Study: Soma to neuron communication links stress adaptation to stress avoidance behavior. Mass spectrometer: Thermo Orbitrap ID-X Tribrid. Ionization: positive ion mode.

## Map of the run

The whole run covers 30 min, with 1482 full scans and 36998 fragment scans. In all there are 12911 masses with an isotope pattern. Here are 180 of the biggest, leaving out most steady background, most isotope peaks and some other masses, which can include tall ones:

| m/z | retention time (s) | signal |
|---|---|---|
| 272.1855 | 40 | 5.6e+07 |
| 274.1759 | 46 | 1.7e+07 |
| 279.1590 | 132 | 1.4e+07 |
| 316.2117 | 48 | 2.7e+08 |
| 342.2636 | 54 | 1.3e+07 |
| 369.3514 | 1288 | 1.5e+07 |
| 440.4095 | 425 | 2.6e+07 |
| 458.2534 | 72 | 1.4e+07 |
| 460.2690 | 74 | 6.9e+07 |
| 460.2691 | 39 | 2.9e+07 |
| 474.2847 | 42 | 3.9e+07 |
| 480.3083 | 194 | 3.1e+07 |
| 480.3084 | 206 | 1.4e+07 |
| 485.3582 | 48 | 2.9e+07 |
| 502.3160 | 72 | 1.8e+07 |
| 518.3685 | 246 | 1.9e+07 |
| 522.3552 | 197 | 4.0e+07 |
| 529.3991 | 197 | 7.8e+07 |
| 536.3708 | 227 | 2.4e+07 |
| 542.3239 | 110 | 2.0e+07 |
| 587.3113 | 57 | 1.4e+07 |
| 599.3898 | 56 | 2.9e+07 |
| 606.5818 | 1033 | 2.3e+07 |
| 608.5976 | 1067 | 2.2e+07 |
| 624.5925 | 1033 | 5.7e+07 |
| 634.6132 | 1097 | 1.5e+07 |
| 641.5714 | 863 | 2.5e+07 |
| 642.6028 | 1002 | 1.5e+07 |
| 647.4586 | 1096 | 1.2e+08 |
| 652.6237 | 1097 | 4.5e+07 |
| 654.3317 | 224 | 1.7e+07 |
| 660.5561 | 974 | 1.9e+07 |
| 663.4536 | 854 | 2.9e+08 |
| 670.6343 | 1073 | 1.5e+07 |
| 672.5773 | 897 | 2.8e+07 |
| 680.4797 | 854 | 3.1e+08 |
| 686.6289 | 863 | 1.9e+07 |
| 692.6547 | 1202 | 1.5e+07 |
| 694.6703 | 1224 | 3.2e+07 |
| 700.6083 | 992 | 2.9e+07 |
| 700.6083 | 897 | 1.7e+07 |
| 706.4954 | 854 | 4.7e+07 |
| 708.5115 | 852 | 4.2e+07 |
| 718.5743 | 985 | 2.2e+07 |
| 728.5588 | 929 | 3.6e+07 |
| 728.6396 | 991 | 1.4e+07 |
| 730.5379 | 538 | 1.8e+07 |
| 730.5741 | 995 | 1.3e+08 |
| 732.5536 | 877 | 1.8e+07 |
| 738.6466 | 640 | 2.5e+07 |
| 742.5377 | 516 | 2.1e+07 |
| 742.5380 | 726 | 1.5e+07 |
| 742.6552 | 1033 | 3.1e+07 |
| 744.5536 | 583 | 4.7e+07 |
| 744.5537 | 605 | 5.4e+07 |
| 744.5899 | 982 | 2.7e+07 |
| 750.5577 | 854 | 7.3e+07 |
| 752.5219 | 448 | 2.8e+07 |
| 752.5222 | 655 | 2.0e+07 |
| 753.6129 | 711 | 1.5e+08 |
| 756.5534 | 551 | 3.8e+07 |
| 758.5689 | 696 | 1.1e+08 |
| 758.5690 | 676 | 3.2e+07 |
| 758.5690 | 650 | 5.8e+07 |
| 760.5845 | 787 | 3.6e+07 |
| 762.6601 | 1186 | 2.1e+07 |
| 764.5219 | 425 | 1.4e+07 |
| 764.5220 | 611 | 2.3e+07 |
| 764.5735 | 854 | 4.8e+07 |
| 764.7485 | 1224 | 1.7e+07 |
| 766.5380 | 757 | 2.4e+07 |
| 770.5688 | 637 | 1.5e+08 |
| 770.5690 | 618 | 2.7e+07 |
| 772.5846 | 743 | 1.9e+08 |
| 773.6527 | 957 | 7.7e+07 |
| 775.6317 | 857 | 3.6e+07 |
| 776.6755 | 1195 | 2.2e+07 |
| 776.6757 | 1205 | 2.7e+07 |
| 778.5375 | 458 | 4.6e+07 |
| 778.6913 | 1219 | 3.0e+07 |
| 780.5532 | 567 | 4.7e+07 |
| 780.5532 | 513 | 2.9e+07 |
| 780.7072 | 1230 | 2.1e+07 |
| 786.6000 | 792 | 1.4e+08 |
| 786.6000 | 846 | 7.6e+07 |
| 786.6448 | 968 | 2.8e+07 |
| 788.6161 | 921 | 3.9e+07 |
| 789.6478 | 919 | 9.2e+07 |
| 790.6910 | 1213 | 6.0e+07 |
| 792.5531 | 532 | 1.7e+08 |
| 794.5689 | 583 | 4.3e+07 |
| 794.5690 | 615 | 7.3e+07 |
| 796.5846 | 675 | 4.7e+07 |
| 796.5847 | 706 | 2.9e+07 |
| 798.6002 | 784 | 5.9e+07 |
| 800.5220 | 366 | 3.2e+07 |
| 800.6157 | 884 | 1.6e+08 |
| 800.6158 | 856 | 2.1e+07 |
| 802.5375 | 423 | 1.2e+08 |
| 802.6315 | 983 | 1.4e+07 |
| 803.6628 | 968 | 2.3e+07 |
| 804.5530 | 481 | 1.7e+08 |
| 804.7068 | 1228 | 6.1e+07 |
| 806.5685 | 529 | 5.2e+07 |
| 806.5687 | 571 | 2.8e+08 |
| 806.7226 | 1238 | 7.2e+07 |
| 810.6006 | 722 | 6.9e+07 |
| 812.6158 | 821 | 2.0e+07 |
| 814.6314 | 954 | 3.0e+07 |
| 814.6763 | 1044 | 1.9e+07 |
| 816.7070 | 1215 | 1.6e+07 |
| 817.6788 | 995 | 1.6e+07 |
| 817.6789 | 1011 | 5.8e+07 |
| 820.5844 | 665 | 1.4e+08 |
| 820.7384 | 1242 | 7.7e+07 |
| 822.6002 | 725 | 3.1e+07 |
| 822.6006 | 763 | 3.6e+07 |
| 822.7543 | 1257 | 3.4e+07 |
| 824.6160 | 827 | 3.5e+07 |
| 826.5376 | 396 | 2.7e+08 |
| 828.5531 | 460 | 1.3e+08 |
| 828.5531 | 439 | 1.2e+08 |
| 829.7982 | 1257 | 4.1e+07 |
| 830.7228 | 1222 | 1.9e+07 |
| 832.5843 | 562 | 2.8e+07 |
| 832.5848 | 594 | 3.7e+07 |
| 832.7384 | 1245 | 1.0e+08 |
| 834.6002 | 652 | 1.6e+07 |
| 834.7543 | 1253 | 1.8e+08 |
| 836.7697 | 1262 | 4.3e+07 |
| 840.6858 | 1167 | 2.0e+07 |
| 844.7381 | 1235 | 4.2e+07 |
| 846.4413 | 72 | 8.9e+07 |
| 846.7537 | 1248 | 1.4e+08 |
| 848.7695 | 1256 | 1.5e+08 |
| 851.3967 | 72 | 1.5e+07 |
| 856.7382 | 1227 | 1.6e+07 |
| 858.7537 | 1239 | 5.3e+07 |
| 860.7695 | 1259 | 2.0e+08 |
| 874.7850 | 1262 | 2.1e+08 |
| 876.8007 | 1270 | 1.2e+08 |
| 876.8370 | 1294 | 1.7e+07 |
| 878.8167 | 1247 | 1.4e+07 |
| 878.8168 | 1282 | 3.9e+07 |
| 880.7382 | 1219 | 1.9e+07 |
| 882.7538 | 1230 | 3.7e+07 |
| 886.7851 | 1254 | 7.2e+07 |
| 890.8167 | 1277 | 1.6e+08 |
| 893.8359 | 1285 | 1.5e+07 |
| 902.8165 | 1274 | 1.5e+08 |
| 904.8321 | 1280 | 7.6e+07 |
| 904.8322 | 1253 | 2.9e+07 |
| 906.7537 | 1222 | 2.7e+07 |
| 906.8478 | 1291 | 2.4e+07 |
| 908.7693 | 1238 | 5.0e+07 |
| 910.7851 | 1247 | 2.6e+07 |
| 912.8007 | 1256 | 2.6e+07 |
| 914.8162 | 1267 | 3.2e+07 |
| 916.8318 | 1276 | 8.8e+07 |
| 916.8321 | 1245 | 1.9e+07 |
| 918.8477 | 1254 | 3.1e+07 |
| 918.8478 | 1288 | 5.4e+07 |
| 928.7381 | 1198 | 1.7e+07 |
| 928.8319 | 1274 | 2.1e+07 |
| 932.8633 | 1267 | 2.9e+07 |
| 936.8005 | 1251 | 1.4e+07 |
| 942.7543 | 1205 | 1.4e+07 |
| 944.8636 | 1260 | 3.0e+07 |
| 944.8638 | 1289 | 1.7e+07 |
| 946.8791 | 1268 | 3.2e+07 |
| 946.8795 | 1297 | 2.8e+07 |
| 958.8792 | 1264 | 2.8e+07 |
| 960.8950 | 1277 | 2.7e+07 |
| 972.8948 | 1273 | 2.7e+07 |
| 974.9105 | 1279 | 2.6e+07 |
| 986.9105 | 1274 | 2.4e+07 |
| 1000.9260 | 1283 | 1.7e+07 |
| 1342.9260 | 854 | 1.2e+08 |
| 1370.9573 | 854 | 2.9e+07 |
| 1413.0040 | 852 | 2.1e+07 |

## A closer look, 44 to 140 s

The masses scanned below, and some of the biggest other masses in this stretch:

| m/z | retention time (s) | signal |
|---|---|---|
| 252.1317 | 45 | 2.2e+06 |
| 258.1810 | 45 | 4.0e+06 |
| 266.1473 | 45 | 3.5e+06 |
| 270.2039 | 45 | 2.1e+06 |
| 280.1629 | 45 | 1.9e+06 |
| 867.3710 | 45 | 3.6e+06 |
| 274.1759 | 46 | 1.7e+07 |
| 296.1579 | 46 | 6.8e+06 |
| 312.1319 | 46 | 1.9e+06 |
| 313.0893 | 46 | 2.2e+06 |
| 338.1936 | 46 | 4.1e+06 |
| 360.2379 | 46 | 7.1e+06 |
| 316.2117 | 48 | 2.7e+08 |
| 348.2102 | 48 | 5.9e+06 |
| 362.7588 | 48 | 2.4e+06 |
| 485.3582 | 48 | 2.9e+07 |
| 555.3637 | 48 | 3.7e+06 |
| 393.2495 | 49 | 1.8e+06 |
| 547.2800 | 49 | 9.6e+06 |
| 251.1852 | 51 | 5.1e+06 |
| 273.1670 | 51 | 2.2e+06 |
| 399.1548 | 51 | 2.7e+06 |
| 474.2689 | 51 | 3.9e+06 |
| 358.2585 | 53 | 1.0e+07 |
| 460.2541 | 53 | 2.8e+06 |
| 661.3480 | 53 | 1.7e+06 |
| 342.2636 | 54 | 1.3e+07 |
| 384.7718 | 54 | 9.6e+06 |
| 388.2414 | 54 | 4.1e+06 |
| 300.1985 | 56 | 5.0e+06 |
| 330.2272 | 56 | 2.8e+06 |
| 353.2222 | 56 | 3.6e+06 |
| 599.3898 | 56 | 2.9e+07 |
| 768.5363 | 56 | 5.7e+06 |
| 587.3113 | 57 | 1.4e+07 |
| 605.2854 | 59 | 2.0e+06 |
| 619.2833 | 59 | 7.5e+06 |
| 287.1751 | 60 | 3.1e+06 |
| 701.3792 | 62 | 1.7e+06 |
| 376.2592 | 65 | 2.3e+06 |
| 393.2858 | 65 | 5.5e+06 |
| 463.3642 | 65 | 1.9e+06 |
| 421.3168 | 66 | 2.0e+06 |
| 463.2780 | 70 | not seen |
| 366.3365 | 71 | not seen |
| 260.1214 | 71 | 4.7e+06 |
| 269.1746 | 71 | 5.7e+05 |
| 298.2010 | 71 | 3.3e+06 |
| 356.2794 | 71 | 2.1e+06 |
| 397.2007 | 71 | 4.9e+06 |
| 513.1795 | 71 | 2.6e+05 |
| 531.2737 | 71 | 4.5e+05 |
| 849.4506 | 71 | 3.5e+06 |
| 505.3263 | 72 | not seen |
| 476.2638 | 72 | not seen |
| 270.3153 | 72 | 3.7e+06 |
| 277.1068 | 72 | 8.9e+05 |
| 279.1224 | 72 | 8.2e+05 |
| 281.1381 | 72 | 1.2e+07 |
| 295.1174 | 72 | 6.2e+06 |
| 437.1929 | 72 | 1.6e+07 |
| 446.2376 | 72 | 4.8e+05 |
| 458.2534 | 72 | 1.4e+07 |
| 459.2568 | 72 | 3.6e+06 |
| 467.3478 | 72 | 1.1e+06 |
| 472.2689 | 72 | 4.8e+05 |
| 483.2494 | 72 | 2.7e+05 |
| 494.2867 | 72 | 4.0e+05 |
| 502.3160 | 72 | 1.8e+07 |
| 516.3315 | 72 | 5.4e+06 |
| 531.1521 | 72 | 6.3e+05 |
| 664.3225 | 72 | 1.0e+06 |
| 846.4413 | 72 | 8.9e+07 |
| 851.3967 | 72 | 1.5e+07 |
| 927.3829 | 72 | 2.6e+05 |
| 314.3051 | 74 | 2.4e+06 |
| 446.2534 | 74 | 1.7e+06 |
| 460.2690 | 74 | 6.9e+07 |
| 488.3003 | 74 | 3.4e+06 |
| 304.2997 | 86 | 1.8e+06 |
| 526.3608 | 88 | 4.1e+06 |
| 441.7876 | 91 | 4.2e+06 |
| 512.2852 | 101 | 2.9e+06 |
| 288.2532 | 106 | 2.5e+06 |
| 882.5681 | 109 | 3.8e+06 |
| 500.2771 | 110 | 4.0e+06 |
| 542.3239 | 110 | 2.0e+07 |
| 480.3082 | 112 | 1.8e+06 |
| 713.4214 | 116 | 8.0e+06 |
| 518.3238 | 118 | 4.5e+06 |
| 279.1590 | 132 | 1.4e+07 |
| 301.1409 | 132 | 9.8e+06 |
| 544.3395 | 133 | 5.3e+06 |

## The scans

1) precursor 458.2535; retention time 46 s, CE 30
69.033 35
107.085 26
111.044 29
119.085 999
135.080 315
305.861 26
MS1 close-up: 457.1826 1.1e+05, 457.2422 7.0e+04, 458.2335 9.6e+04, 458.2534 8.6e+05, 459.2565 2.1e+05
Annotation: Candidate ion formulas, none certain: C26H36NO6+ 0.83. Under C26H36NO6+: assigned product ions: 135.080 C9H11O+, 119.085 C9H11+.

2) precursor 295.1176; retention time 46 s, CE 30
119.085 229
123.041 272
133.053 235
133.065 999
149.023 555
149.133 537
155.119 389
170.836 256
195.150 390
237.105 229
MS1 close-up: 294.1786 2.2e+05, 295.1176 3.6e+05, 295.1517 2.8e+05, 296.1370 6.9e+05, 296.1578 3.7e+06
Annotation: Best ion formula, uncertain: C15H19O6+. A better scan would help confirm this. Estimated probability 0.88. The spectrum may be mixed.
Peaks:
- 149.133 C11H17+
- 149.023 C8H5O3+
- 133.065 C9H9O+
- 119.085 C9H11+

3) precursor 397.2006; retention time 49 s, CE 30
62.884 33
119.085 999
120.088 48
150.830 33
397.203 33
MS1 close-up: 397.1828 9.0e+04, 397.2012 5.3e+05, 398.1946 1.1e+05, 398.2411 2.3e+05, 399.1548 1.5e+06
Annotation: Ion formula C24H29O5+; adduct and structure open. A better scan would help confirm this. Estimated probability 0.94.
Peaks:
- 397.203 C24H29O5+ precursor
- 119.085 C9H11+
Candidates for C24H30O6 [M+H-H2O]+, with the chance of each:
- Dimethyldibenzylidene sorbitol, Cc1ccc(C2OC3COC(c4ccc(C)c(C)c4)OC3C(C(O)CO)O2)cc1C 17%
- Cc1ccc(C)c(C2OC3COC(c4cc(C)ccc4C)OC3C(C(O)CO)O2)c1 6%
- other 77%

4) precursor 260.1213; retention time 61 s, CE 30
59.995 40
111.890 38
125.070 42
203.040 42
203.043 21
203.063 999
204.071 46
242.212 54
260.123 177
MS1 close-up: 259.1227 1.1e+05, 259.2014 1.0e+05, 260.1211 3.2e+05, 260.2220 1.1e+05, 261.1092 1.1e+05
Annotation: Candidate ion formulas, none certain: C14H18N3S+ 0.71.

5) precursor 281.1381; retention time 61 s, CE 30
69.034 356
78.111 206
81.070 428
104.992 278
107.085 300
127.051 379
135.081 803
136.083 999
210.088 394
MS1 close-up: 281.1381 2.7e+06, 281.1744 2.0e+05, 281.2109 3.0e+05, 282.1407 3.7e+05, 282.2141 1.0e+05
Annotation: Best ion formula, uncertain: C15H21O5+. A better scan would help confirm this. Estimated probability 0.82.
Peaks:
- 210.088 C11H14O4+•
- 135.081 C9H11O+
- 107.085 C8H11+
- 81.070 C6H9+
- 69.034 C4H5O+

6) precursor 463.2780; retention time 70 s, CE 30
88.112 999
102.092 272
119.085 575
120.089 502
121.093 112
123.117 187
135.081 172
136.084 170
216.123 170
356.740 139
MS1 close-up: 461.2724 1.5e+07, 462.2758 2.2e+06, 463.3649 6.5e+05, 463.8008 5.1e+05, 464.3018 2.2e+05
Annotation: Small ions: 123.117 C9H15+, 119.085 C9H11+, 102.092 C5H12NO+, 88.112 C5H14N+.

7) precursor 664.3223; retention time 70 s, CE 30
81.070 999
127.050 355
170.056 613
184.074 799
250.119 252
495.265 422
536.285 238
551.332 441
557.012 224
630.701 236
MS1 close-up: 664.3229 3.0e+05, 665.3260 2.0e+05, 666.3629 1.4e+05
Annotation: Small ions: 170.056 C6H8N3O3+, 127.050 C5H7N2O2+, 81.070 C6H9+.

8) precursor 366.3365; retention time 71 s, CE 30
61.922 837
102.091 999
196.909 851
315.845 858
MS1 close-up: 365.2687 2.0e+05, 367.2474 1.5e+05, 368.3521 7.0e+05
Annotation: Best ion formula, uncertain: C23H44NO2+. Much of the strong signal is not assigned to this ion.

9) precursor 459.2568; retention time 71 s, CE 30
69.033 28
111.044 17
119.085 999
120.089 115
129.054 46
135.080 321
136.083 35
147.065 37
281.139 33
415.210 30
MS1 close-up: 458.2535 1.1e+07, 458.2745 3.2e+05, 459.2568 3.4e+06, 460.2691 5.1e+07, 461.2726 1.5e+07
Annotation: Small ions: 135.080 C9H11O+, 119.085 C9H11+.

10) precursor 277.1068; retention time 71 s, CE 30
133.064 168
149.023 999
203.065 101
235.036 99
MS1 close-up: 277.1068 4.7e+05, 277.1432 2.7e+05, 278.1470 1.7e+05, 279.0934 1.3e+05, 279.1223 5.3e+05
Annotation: Ion formula C15H17O5+; adduct and structure open. Estimated probability 0.98.
Peaks:
- 149.023 C8H5O3+
- 133.064 C9H9O+

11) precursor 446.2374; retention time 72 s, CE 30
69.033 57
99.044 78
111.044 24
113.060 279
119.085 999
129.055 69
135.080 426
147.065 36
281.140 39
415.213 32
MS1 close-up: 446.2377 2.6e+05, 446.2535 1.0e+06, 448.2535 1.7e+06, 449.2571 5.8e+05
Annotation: Small ions: 135.080 C9H11O+, 129.055 C6H9O3+, 119.085 C9H11+, 113.060 C6H9O2+, 99.044 C5H7O2+, 69.033 C4H5O+. Candidate ion formulas, none certain: C21H36NO9+ 0.28. The spectrum may be mixed.

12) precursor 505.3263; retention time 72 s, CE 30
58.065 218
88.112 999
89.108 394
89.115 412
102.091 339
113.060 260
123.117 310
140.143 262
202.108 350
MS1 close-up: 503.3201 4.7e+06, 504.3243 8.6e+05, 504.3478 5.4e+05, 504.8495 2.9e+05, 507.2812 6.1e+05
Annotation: Best ion formula, uncertain: C28H45N2O6+. Another ion of the same compound would help confirm this. Estimated probability 0.59.
Peaks:
- 140.143 C9H18N+
- 123.117 C9H15+
- 113.060 C6H9O2+
- 102.091 C5H12NO+
- 89.108 C4H13N2+
- 88.112 C5H14N+
- 58.065 C3H8N+

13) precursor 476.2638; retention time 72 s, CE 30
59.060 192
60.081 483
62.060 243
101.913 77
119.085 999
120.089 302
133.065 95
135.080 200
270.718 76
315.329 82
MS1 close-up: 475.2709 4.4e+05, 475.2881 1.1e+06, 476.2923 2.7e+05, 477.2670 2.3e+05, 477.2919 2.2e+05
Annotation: Small ions: 135.080 C9H11O+, 119.085 C9H11+, 62.060 C2H8NO+, 60.081 C3H10N+, 59.060 C2H7N2+.

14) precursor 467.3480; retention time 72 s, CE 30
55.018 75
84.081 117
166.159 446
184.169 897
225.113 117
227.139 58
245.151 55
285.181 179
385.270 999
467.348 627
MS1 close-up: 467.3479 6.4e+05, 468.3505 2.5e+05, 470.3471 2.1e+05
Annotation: Best ion formula, uncertain: C26H47N2O5+. Another ion of the same compound would help confirm this. Estimated probability 0.74.
Peaks:
- 467.348 C26H47N2O5+ precursor
- 385.270 C20H37N2O5+ loss of C6H10
- 285.181 C14H25N2O4+
- 227.139 C11H19N2O3+
- 225.113 C12H17O4+
- 184.169 C11H22NO+
- 166.159 C11H20N+
- 84.081 C5H10N+
- 55.018 C3H3O+

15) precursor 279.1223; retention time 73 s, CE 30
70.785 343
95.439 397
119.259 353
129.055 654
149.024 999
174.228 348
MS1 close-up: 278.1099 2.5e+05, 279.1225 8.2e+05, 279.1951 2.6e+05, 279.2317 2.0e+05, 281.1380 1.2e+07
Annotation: Best ion formula, uncertain: C15H19O5+. Estimated probability 0.83.
Peaks:
- 149.024 C8H5O3+
- 129.055 C6H9O3+

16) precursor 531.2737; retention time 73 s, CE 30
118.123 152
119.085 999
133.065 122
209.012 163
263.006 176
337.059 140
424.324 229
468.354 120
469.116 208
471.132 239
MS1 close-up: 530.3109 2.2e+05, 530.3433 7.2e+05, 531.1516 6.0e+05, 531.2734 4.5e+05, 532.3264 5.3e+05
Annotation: Small ions: 119.085 C9H11+, 118.123 C6H16NO+. The spectrum may be mixed.

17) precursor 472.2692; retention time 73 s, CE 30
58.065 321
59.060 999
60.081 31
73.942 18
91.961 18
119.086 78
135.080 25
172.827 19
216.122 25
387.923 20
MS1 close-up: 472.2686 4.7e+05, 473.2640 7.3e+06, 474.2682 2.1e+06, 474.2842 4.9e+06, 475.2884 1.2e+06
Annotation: Small ions: 119.086 C9H11+, 59.060 C2H7N2+, 58.065 C3H8N+.

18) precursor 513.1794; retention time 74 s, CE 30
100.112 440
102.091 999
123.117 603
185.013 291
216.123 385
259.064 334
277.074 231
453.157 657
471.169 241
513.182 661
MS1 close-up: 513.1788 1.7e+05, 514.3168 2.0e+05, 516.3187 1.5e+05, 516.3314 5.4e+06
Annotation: Losses from the precursor: C2H2O to 471.169, C2H4O2 to 453.157. Small ions: 123.117 C9H15+, 102.091 C5H12NO+, 100.112 C6H14N+.

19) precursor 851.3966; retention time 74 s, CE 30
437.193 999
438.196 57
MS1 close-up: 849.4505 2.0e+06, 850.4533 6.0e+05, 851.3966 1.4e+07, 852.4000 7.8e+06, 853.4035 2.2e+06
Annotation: Best ion formula, uncertain: C48H60NaO12+. Estimated probability 0.62.
Peaks:
- 437.193 C24H30NaO6+

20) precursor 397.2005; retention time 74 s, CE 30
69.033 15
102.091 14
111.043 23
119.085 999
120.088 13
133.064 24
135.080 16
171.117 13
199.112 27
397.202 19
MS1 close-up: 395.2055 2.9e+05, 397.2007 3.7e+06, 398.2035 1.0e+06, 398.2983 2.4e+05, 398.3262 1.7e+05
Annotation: Ion formula C24H29O5+; adduct and structure open. Estimated probability 0.96.
Peaks:
- 397.202 C24H29O5+ precursor
- 119.085 C9H11+
Candidates for C24H30O6 [M+H-H2O]+, with the chance of each:
- Dimethyldibenzylidene sorbitol, Cc1ccc(C2OC3COC(c4ccc(C)c(C)c4)OC3C(C(O)CO)O2)cc1C 21%
- Cc1ccc(C)c(C2OC3COC(c4cc(C)ccc4C)OC3C(C(O)CO)O2)c1 7%
- other 72%

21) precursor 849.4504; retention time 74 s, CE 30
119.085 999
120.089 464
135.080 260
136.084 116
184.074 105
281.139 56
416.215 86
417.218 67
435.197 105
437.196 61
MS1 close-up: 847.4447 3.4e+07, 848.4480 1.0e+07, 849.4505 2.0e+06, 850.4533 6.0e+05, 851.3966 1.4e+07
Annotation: Small ions: 135.080 C9H11O+, 119.085 C9H11+.

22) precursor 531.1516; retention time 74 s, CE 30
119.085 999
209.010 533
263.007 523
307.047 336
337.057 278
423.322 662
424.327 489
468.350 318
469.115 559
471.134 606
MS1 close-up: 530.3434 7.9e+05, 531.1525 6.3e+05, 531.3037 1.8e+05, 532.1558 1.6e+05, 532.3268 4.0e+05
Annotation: Small ions: 119.085 C9H11+.

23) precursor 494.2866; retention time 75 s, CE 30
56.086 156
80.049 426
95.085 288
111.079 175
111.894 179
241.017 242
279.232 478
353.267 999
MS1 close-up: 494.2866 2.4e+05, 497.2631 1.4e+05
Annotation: Best ion formula, uncertain: C23H45NO8P+.

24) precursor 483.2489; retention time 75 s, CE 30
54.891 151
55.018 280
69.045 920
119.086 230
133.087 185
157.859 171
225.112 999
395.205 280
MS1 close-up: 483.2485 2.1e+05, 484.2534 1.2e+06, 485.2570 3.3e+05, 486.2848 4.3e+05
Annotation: Small ions: 119.086 C9H11+, 69.045 C3H5N2+, 55.018 C3H3O+.

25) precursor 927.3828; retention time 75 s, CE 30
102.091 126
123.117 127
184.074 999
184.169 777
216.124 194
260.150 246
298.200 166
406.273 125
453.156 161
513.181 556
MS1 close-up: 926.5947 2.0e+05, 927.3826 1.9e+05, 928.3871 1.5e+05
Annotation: Small ions: 123.117 C9H15+, 102.091 C5H12NO+. The spectrum may be mixed.

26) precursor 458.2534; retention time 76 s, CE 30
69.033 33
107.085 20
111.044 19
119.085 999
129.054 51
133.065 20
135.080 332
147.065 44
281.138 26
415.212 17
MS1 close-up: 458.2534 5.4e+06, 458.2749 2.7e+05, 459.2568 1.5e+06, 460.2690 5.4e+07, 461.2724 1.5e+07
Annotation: Level 4: C26H36NO6+.
Peaks:
- 147.065 C6H11O4+
- 135.080 C9H11O+
- 129.054 C6H9O3+
- 119.085 C9H11+

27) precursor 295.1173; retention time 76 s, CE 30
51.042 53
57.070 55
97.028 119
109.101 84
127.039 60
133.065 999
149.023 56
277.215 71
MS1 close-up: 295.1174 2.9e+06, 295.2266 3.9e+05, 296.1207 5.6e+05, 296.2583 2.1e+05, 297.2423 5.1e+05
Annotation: Ion formula C15H19O6+; adduct and structure open. Estimated probability 0.99.
Peaks:
- 149.023 C8H5O3+
- 133.065 C9H9O+
- 127.039 C6H7O3+
- 109.101 C8H13+
- 97.028 C5H5O2+
- 57.070 C4H9+

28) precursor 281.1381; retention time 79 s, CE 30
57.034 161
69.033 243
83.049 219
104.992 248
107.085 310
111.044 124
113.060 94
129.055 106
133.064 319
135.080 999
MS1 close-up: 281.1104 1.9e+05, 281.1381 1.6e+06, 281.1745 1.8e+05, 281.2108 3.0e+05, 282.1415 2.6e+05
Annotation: Ion formula C15H21O5+; adduct and structure open. Estimated probability 1.00.
Peaks:
- 135.080 C9H11O+
- 133.064 C9H9O+
- 129.055 C6H9O3+
- 113.060 C6H9O2+
- 111.044 C6H7O2+
- 107.085 C8H11+
- 83.049 C5H7O+
- 69.033 C4H5O+
- 57.034 C3H5O+
Candidates for C15H22O6 [M+H-H2O]+, with the chance of each:
- Cc1ccc(C2OC(CO)C(O)C(C(O)CO)O2)cc1C 27%
- Cc1ccc(C2OCC(O)C(C(O)C(O)CO)O2)cc1C 9%
- Cc1ccc(C2OCC(O)C(C(O)C(O)CO)O2)c(C)c1 7%
- other 57%

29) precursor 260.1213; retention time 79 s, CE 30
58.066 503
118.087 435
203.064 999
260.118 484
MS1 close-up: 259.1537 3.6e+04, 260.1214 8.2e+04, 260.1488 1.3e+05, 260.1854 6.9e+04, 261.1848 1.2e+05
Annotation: Best ion formula, uncertain: C14H18N3S+. Estimated probability 0.64. The spectrum may be mixed.
Peaks:
- 260.118 C14H18N3S+ precursor
- 203.064 C11H11N2S+ loss of C3H7N
- 58.066 C3H8N+

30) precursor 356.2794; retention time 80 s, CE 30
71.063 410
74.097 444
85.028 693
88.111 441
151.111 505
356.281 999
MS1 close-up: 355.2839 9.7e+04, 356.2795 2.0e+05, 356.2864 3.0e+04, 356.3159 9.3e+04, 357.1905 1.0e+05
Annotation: Ion formula C20H38NO4+; adduct and structure open. Estimated probability 0.94.
Peaks:
- 356.281 C20H38NO4+ precursor
- 151.111 C10H15O+
- 88.111 C5H14N+
- 85.028 C4H5O2+
- 74.097 C4H12N+

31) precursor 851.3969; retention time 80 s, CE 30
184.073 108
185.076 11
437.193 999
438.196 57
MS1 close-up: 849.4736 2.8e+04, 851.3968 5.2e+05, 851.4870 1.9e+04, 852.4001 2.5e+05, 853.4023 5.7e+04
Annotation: Best ion formula, uncertain: C48H60NaO12+. Estimated probability 0.73.
Peaks:
- 437.193 C24H30NaO6+

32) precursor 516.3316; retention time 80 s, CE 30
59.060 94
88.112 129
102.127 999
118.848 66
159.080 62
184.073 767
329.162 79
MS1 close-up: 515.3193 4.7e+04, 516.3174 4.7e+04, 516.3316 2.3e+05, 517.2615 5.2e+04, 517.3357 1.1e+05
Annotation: Small ions: 159.080 C11H11O+, 102.127 C6H16N+, 88.112 C5H14N+, 59.060 C2H7N2+.

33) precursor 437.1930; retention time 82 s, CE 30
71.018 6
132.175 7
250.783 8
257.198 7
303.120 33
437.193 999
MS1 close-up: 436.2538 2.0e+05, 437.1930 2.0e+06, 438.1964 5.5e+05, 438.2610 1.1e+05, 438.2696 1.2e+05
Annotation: Comes out with scan 19, whose fragments include this mass, so it may be a piece broken off in the ion source. Going by this scan only: Best ion formula, uncertain: C24H30NaO6+. A better scan would help confirm this. Estimated probability 0.88.
Peaks:
- 437.193 C24H30NaO6+ precursor
- 303.120 C15H20NaO5+

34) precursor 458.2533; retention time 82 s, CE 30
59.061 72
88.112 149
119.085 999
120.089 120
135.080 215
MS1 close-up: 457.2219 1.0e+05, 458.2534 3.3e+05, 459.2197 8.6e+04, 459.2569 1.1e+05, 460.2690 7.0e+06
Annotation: Small ions: 135.080 C9H11O+, 119.085 C9H11+, 88.112 C5H14N+. The spectrum may be mixed.

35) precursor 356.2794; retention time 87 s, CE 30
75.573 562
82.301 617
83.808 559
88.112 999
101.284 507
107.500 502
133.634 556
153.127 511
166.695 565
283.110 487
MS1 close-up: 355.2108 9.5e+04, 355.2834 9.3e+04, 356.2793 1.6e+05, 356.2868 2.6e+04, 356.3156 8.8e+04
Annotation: Best ion formula, uncertain: C20H38NO4+. Much of the strong signal is not assigned to this ion. The spectrum may be mixed.

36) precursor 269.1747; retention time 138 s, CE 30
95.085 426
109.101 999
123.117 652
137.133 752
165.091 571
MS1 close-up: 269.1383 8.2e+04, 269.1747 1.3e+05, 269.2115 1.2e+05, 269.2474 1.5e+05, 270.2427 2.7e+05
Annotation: Ion formula C15H25O4+; adduct and structure open. Estimated probability 0.99.
Peaks:
- 165.091 C10H13O2+
- 137.133 C10H17+
- 123.117 C9H15+
- 109.101 C8H13+
- 95.085 C7H11+

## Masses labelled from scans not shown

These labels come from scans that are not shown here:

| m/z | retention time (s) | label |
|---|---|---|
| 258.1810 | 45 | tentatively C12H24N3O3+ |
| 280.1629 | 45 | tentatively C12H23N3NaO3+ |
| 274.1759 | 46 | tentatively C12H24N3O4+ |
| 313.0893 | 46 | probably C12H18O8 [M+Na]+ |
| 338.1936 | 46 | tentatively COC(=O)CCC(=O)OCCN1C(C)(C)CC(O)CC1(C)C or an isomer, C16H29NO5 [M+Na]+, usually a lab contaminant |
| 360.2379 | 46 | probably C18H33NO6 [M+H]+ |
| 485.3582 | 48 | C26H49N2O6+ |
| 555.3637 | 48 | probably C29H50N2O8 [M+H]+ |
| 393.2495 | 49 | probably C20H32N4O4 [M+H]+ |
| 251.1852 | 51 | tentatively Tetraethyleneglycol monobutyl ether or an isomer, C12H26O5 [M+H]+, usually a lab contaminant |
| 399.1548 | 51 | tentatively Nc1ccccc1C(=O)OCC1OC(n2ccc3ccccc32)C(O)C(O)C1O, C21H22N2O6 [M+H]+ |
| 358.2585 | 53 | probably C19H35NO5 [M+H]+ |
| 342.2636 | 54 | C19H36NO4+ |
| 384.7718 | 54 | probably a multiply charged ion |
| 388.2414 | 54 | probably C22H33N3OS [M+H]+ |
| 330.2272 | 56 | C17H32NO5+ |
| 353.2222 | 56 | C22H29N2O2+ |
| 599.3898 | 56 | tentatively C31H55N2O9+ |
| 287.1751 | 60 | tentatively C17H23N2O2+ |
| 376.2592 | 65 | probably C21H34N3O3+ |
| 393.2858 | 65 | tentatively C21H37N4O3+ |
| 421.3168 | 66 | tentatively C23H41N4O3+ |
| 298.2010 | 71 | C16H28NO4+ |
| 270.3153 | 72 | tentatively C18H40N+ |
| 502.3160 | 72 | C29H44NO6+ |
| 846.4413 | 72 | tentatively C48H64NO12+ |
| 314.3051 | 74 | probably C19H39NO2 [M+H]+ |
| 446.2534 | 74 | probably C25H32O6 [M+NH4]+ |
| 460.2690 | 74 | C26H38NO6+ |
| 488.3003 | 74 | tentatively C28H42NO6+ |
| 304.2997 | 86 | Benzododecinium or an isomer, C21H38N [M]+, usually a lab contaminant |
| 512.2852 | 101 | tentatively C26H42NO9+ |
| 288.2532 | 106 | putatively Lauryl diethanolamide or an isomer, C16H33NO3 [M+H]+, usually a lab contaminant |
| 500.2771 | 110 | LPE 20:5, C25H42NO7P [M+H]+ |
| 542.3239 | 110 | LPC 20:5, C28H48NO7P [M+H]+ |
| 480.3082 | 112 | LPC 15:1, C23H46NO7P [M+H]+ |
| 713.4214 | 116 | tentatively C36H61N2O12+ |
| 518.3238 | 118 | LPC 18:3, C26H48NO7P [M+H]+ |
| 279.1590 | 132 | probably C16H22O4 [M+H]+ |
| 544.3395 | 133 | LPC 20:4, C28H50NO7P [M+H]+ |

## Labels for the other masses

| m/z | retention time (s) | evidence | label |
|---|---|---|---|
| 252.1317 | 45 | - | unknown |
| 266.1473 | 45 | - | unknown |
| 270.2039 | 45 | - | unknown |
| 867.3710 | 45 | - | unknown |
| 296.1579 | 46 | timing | probably [M+Na]+ of the molecule that gives 274.1759 (tentatively C12H23N3O4) |
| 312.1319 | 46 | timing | probably [M+K]+ of the molecule that gives 274.1759 (tentatively C12H23N3O4) |
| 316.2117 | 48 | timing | probably [M+H]+ of the molecule that gives 338.1936 (tentatively COC(=O)CCC(=O)OCCN1C(C)(C)CC(O)CC1(C)C or an isomer), usually a lab contaminant |
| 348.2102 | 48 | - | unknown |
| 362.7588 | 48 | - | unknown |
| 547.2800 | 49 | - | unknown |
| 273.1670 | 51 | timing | probably [M+Na]+ of the molecule that gives 251.1852 (tentatively Tetraethyleneglycol monobutyl ether or an isomer), usually a lab contaminant |
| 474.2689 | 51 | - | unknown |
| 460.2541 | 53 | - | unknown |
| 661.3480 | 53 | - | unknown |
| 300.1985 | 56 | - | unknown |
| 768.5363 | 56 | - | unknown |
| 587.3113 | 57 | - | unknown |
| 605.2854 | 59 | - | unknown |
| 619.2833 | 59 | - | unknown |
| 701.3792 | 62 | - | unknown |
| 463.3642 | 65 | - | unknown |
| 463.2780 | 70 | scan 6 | unknown |
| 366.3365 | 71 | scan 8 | tentatively C23H44NO2+ (the spectrum may be mixed) (not in the survey scan, so doubtful) |
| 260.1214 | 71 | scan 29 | tentatively C14H18N3S+ (the spectrum may be mixed) |
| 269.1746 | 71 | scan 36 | C15H25O4+ |
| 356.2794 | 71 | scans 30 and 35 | C20H38NO4+ |
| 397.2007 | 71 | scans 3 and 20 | probably C24H29O5+ |
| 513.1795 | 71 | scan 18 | unknown |
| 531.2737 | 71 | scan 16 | unknown |
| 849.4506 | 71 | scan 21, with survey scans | probably an isotope peak of 846.4413 |
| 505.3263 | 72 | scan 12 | tentatively C28H45N2O6+ (not in the survey scan, so doubtful) |
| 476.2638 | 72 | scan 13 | unknown |
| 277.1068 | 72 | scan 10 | C15H17O5+ |
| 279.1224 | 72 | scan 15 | tentatively C15H19O5+ |
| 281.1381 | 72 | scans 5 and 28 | tentatively C15H21O5+ |
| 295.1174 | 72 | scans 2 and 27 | tentatively C15H19O6+ (the spectrum may be mixed) |
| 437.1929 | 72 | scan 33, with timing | C24H30NaO6+, probably an in-source fragment of the molecule that gives 851.3967 (tentatively C48H60NaO12+) |
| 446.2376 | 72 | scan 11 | unknown |
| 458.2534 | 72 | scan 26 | C26H36NO6+ |
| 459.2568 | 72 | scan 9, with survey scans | probably an isotope peak of 458.2534 |
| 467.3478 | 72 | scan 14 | tentatively C26H47N2O5+ |
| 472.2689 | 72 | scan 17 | unknown |
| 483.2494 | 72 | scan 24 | unknown |
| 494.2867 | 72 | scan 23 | tentatively C23H45NO8P+ |
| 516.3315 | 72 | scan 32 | unknown |
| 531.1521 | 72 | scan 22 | unknown |
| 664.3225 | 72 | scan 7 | unknown |
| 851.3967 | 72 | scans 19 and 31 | tentatively C48H60NaO12+ |
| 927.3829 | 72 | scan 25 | unknown |
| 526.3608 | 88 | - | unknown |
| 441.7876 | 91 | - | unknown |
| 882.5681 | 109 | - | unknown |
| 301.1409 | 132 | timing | probably [M+Na]+ of the molecule that gives 279.1590 (C16H22O4) |

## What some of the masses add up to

- At 46 s, 2 masses probably come from one molecule, tentatively COC(=O)CCC(=O)OCCN1C(C)(C)CC(O)CC1(C)C or an isomer (C16H29NO5), usually a lab contaminant: 338.1936 [M+Na]+ and 316.2117 [M+H]+.
- At 46 s, 3 masses probably come from one molecule, C12H23N3O4: 274.1759 [M+H]+, 296.1579 [M+Na]+ and 312.1319 [M+K]+.
- At 51 s, 2 masses probably come from one molecule, tentatively Tetraethyleneglycol monobutyl ether or an isomer (C12H26O5), usually a lab contaminant: 251.1852 [M+H]+ and 273.1670 [M+Na]+.
- At 132 s, 2 masses probably come from one molecule, C16H22O4: 279.1590 [M+H]+ and 301.1409 [M+Na]+.